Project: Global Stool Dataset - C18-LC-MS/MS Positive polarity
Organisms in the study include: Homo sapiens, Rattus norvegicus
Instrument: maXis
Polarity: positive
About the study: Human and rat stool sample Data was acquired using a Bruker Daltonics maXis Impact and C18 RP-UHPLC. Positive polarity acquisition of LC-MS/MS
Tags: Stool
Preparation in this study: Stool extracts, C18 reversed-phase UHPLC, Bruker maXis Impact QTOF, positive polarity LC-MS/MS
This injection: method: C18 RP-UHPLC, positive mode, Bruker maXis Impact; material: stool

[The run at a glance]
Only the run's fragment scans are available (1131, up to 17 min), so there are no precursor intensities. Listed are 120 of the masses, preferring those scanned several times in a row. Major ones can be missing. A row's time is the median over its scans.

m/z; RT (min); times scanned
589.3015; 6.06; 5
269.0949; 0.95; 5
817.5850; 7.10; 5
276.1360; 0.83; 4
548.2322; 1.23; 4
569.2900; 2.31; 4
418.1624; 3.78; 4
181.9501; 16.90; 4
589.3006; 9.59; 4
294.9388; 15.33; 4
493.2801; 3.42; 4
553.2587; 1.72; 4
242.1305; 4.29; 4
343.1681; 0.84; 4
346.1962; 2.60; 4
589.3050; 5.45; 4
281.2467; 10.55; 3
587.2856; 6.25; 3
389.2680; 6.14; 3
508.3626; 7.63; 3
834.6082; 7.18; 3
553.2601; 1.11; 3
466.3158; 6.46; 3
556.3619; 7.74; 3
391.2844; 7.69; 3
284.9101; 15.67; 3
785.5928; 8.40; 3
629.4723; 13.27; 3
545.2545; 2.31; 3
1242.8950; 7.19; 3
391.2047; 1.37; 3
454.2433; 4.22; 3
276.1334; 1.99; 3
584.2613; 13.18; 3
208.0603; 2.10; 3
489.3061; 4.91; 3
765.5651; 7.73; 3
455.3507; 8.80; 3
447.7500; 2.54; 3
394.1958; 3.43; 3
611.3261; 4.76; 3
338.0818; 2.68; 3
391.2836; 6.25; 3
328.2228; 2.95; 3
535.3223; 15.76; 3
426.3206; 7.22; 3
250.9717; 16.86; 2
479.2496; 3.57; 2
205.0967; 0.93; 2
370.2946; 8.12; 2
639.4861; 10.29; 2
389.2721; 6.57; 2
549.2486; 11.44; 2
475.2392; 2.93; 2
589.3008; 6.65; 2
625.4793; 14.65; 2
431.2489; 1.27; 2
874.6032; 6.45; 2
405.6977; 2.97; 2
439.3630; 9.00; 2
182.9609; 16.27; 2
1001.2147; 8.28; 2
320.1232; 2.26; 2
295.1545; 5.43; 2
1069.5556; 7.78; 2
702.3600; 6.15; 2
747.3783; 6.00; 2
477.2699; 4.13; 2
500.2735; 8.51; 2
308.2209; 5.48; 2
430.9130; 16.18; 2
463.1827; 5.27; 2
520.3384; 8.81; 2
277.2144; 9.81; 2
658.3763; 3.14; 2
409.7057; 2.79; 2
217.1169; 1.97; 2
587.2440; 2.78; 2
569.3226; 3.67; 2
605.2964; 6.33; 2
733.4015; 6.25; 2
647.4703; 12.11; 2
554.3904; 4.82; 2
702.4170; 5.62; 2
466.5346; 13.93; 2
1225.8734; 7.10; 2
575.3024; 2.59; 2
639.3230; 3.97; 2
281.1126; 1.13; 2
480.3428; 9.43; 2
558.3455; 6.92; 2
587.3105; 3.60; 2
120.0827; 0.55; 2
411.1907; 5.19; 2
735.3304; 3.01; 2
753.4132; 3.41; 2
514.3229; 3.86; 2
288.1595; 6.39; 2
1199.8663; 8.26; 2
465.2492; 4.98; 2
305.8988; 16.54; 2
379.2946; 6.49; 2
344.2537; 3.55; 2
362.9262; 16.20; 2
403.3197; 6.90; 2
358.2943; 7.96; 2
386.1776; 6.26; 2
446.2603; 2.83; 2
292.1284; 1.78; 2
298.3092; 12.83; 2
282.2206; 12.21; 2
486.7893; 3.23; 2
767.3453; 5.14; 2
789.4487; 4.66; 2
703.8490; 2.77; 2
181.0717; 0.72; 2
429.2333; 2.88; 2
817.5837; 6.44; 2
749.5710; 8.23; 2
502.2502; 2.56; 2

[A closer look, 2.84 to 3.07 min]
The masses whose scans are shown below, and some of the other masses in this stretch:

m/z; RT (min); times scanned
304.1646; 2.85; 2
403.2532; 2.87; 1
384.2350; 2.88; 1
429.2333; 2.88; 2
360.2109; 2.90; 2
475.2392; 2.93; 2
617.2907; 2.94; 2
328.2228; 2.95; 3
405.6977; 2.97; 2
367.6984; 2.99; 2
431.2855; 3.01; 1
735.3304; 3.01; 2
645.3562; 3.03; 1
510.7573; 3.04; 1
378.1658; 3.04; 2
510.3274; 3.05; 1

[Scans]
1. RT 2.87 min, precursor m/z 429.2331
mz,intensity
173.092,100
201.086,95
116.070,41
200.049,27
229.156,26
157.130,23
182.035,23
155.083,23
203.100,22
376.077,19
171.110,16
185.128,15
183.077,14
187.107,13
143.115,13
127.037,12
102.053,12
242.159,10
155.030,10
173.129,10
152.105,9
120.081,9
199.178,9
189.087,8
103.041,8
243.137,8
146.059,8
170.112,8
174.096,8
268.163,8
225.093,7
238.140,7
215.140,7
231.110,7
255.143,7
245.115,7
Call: Low-mass fragments fit 120.081 C8H10N+, 116.070 C5H10NO2+. No confident formula. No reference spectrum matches.

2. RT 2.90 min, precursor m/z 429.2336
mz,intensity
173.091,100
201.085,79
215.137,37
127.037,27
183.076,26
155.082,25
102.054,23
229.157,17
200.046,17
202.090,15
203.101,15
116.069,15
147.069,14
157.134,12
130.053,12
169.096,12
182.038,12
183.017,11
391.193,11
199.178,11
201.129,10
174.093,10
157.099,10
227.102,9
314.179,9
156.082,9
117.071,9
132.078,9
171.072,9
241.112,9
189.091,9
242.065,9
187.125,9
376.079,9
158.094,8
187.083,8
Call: Low-mass fragments fit 173.091 C7H13N2O3+, 157.134 C8H17N2O+, 116.069 C5H10NO2+, 102.054 C4H8NO2+. No confident formula. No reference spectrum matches.

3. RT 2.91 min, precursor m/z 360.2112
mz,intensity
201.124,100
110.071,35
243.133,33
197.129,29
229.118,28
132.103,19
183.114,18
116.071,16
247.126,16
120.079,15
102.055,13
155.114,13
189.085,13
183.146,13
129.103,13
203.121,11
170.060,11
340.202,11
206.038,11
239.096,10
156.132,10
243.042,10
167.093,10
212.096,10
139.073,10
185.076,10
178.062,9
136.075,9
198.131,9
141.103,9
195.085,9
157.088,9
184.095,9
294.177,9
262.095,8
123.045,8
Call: Tentative composition C16H30N3O6+. A better scan would help confirm this.
Peak formulas, by exact mass: 102.055 C4H8NO2+ | 110.071 C5H8N3+ | 116.071 C5H10NO2+ | 120.079 C8H10N+ | 123.045 C7H7O2+ | 136.075 C8H10NO+ | 167.093 C9H13NO2+• | 170.060 C11H8NO+ | 184.095 C9H14NO3+ | 185.076 C4H13N2O6+ | 189.085 C7H13N2O4+ | 195.085 C7H15O6+ | 197.129 C10H17N2O2+ | 201.124 C9H17N2O3+ | 229.118 C10H17N2O4+ | 243.133 C11H19N2O4+ | 247.126 C10H19N2O5+
Candidates for C16H29N3O6 [M+H]+, with the chance of each: Val-Glu-Ile, CCC(C)C(NC(=O)C(CCC(=O)O)NC(=O)C(N)C(C)C)C(=O)O 5% | Val-Glu-Leu, CC(C)CC(NC(=O)C(CCC(=O)O)NC(=O)C(N)C(C)C)C(=O)O 5% | Leu-Glu-Val, CC(C)CC(N)C(=O)NC(CCC(=O)O)C(=O)NC(C(=O)O)C(C)C 5% | CCCC(N)C(=O)NC(CCC(=O)O)C(=O)NC(C(=O)O)C(C)CC (in silico) 4% | something else 81%

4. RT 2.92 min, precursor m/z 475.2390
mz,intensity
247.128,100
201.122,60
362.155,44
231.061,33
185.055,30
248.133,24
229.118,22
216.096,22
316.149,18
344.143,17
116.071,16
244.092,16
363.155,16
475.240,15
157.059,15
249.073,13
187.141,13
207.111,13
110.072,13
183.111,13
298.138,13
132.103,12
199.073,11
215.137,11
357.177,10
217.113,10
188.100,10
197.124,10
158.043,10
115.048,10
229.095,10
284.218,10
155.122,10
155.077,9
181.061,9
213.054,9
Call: Tentative composition C20H35N4O9+.
Peak formulas, by exact mass: 110.072 C5H8N3+ | 116.071 C5H10NO2+ | 181.061 C8H9N2O3+ | 183.111 C9H15N2O2+ | 185.055 C7H9N2O4+ | 197.124 C5H17N4O4+ | 199.073 C11H9N3O+• | 201.122 C9H17N2O3+ | 207.111 C11H15N2O2+ | 213.054 C13H9O3+ | 216.096 C8H14N3O4+ | 229.095 C13H13N2O2+ | 229.118 C10H17N2O4+ | 231.061 C8H11N2O6+ | 244.092 C9H14N3O5+ | 247.128 C10H19N2O5+ | 298.138 C13H20N3O5+ | 316.149 C13H22N3O6+ | 344.143 C14H22N3O7+ | 362.155 C14H24N3O8+ | 363.155 C18H23N2O6+ | 475.240 precursor

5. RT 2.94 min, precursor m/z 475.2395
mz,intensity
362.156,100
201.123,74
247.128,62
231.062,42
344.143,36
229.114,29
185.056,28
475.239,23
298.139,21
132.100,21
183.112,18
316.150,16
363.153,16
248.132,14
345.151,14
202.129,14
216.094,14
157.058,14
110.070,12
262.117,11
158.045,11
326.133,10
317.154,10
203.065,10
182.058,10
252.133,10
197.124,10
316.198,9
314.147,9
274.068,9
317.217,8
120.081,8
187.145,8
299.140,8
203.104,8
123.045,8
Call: Tentative composition C20H35N4O9+.
Peak formulas, by exact mass: 110.070 C5H8N3+ | 120.081 C8H10N+ | 123.045 C7H7O2+ | 158.045 C6H8NO4+ | 183.112 C9H15N2O2+ | 185.056 C7H9N2O4+ | 187.145 C9H19N2O2+ | 197.124 C5H17N4O4+ | 201.123 C9H17N2O3+ | 203.065 C7H11N2O5+ | 229.114 C5H17N4O6+ | 231.062 C8H11N2O6+ | 247.128 C10H19N2O5+ | 252.133 C12H18N3O3+ | 298.139 C13H20N3O5+ | 316.150 C13H22N3O6+ | 317.154 C10H25N2O9+ | 317.217 C14H29N4O4+ | 326.133 C14H20N3O6+ | 344.143 C14H22N3O7+ | 345.151 C14H23N3O7+• | 362.156 C14H24N3O8+ | 363.153 C18H23N2O6+ | 475.239 precursor

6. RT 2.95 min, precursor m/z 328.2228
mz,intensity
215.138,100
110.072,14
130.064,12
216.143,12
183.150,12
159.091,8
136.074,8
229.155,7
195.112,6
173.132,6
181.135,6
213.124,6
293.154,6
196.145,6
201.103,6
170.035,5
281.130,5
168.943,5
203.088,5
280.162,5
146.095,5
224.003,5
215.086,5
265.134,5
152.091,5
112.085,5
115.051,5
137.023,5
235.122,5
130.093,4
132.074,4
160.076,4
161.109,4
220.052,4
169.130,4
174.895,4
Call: Tentatively Ile-Pro-Val, CCC(C)C(N)C(=O)N1CCCC1C(=O)NC(C(=O)O)C(C)C or a related isomer (C16H29N3O4, [M+H]+).
Peak formulas, by exact mass: 110.072 C5H8N3+ | 115.051 C4H7N2O2+ | 137.023 C7H5O3+ | 152.091 C5H14NO4+ | 159.091 C10H11N2+ | 160.076 C10H10NO+ | 173.132 C13H17+ | 183.150 C10H19N2O+ | 195.112 C10H15N2O2+ | 213.124 C10H17N2O3+ | 215.138 C10H19N2O3+ | 229.155 C11H21N2O3+ loss of C5H9NO
Candidates for C16H29N3O4 [M+H]+, with the chance of each: Ile-Pro-Val, CCC(C)C(N)C(=O)N1CCCC1C(=O)NC(C(=O)O)C(C)C 30% | Diprotin B, CC(C)CC(NC(=O)C1CCCN1C(=O)C(N)C(C)C)C(=O)O 4% | Leu-Pro-Val, CC(C)CC(N)C(=O)N1CCCC1C(=O)NC(C(=O)O)C(C)C 4% | something else 62%

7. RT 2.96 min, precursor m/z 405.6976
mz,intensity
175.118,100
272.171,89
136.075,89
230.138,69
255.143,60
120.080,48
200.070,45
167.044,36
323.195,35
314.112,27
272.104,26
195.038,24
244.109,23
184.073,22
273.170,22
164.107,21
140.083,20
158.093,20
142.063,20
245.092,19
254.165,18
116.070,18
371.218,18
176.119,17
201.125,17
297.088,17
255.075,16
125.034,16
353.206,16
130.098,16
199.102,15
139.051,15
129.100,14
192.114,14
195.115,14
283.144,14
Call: Low-mass fragments fit 164.107 C10H14NO+, 120.080 C8H10N+, 116.070 C5H10NO2+. Possible markers: 120.080 (phenylalanine immonium). No confident formula. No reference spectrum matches.

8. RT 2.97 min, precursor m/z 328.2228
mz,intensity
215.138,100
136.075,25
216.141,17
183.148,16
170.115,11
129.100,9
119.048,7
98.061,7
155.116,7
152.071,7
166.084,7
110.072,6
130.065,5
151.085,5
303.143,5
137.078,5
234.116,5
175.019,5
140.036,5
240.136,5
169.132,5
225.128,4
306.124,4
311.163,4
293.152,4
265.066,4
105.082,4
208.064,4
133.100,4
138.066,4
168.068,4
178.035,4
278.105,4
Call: Ion C16H30N3O4+, likely [M+H]+ of C16H29N3O4; structure open. A better scan would help confirm this.
Peak formulas, by exact mass: 98.061 C5H8NO+ | 119.048 C8H7O+ | 130.065 C9H8N+ | 133.100 C10H13+ | 136.075 C8H10NO+ | 138.066 C6H8N3O+ | 152.071 C8H10NO2+ | 183.148 C10H19N2O+ | 215.138 C10H19N2O3+
Candidates for C16H29N3O4 [M+H]+, with the chance of each: Ile-Pro-Val, CCC(C)C(N)C(=O)N1CCCC1C(=O)NC(C(=O)O)C(C)C 35% | Leu-Pro-Val, CC(C)CC(N)C(=O)N1CCCC1C(=O)NC(C(=O)O)C(C)C 4% | something else 61%

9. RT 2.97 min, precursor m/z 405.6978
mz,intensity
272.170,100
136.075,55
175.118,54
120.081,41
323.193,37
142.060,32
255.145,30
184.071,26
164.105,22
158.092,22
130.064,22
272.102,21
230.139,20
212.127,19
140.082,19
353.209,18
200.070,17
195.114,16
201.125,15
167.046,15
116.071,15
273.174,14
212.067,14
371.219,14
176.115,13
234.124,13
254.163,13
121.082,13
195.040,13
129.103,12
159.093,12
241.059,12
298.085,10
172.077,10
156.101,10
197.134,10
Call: Low-mass fragments fit 120.081 C8H10N+, 116.071 C5H10NO2+. Possible markers: 120.081 (phenylalanine immonium). No confident formula. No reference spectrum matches.

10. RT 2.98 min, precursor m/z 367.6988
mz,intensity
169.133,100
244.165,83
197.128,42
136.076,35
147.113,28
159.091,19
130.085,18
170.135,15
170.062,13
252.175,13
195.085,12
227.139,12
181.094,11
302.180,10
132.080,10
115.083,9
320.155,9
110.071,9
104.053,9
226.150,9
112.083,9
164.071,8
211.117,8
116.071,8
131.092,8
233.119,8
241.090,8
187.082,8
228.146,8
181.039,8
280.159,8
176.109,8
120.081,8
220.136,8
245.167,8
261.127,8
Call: Low-mass fragments fit 159.091 C10H11N2+, 132.080 C9H10N+, 120.081 C8H10N+, 116.071 C5H10NO2+. Possible markers: 159.091 (tryptophan immonium). No confident formula. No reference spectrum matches.

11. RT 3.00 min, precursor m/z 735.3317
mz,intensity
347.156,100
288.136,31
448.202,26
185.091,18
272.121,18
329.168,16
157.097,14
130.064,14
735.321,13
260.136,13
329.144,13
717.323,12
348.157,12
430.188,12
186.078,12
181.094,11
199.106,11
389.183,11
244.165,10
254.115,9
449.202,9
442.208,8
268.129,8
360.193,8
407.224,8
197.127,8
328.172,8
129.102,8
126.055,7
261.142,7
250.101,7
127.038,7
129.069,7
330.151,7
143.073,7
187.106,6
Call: Low-mass fragments fit 129.102 C6H13N2O+, 129.069 C10H9+, 126.055 C6H8NO2+. Formula candidates: C36H51N2O14+, score 0.18. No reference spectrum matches.

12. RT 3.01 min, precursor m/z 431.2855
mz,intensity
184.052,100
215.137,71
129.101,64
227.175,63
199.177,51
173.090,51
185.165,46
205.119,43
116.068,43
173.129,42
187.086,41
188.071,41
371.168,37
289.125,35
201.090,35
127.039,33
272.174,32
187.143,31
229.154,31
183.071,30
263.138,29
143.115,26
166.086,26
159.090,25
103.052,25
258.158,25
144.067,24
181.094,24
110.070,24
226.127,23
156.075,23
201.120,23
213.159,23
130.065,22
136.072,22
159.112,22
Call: Low-mass fragments fit 130.065 C9H8N+, 127.039 C6H7O3+. Possible markers: 130.065 (indole methylene). No confident formula. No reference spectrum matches.

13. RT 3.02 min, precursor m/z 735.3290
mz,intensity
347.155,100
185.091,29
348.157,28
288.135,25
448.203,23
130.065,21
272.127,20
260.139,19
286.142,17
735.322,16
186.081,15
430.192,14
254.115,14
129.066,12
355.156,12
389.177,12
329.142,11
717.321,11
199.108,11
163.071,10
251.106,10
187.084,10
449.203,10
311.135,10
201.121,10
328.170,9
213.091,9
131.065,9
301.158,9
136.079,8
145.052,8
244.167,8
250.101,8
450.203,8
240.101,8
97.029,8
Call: Low-mass fragments fit 130.065 C9H8N+, 97.029 C5H5O2+. Possible markers: 130.065 (indole methylene). Formula candidates: C40H51N2O9S+, score 0.09. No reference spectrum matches.

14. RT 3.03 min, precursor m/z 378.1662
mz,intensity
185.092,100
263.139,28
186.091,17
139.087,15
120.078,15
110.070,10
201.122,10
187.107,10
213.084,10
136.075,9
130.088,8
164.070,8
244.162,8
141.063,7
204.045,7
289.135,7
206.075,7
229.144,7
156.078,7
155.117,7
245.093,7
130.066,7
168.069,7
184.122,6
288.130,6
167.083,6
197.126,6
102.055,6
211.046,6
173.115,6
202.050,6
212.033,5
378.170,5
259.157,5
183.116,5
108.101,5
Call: Ion C18H24N3O6+, likely [M+H]+ of C18H23N3O6; structure open. A better scan would help confirm this.
Peak formulas, by exact mass: 102.055 C4H8NO2+ | 110.070 C5H8N3+ | 130.066 C9H8N+ | 136.075 C8H10NO+ | 139.087 C7H11N2O+ | 155.117 C8H15N2O+ | 164.070 C9H10NO2+ | 183.116 C14H15+ | 185.092 C8H13N2O3+ | 186.091 C12H12NO+ | 187.107 C8H15N2O3+ | 201.122 C9H17N2O3+ | 202.050 C11H8NO3+ | 206.075 C6H12N3O5+ | 229.144 C12H21O4+ | 245.093 C13H13N2O3+ | 263.139 C14H19N2O3+
Candidates for C18H23N3O6 [M+H]+, with the chance of each: Asp-Phe-Pro, NC(CC(=O)O)C(=O)NC(Cc1ccccc1)C(=O)N1CCCC1C(=O)O 15% | Phe-Asp-Pro, NC(Cc1ccccc1)C(=O)NC(CC(=O)O)C(=O)N1CCCC1C(=O)O 5% | Asp-Pro-Phe, NC(CC(=O)O)C(=O)N1CCCC1C(=O)NC(Cc1ccccc1)C(=O)O 3% | something else 77%

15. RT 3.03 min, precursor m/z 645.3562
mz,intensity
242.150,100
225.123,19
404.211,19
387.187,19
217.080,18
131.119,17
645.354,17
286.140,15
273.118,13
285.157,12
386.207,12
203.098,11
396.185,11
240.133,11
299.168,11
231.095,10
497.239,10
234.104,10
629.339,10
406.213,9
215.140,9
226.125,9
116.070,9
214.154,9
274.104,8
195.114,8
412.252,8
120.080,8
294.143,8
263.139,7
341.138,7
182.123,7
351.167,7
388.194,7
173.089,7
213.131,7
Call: Low-mass fragments fit 120.080 C8H10N+, 116.070 C5H10NO2+. No confident formula. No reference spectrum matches.

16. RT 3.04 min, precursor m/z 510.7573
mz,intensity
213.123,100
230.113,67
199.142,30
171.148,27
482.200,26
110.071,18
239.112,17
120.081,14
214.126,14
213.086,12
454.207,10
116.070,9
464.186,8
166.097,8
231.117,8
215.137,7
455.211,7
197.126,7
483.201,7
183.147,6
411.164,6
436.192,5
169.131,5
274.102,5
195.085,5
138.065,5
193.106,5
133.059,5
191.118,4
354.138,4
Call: Low-mass fragments fit 120.081 C8H10N+, 116.070 C5H10NO2+. No confident formula. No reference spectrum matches.

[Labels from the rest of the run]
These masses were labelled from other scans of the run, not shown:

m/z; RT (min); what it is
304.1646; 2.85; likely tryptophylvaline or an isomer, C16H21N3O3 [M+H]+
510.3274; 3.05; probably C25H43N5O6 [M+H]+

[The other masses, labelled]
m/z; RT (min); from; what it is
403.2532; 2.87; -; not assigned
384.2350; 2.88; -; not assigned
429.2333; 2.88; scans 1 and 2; not assigned
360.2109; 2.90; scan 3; tentatively C16H30N3O6+
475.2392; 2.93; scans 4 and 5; tentatively C20H35N4O9+
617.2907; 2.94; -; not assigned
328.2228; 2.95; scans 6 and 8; tentatively Ile-Pro-Val or an isomer, C16H29N3O4 [M+H]+
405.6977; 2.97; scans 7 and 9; not assigned
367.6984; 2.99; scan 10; not assigned
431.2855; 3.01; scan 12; not assigned
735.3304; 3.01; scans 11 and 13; not assigned
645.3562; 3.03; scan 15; not assigned
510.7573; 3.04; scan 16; not assigned
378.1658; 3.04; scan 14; probably C18H23N3O6 [M+H]+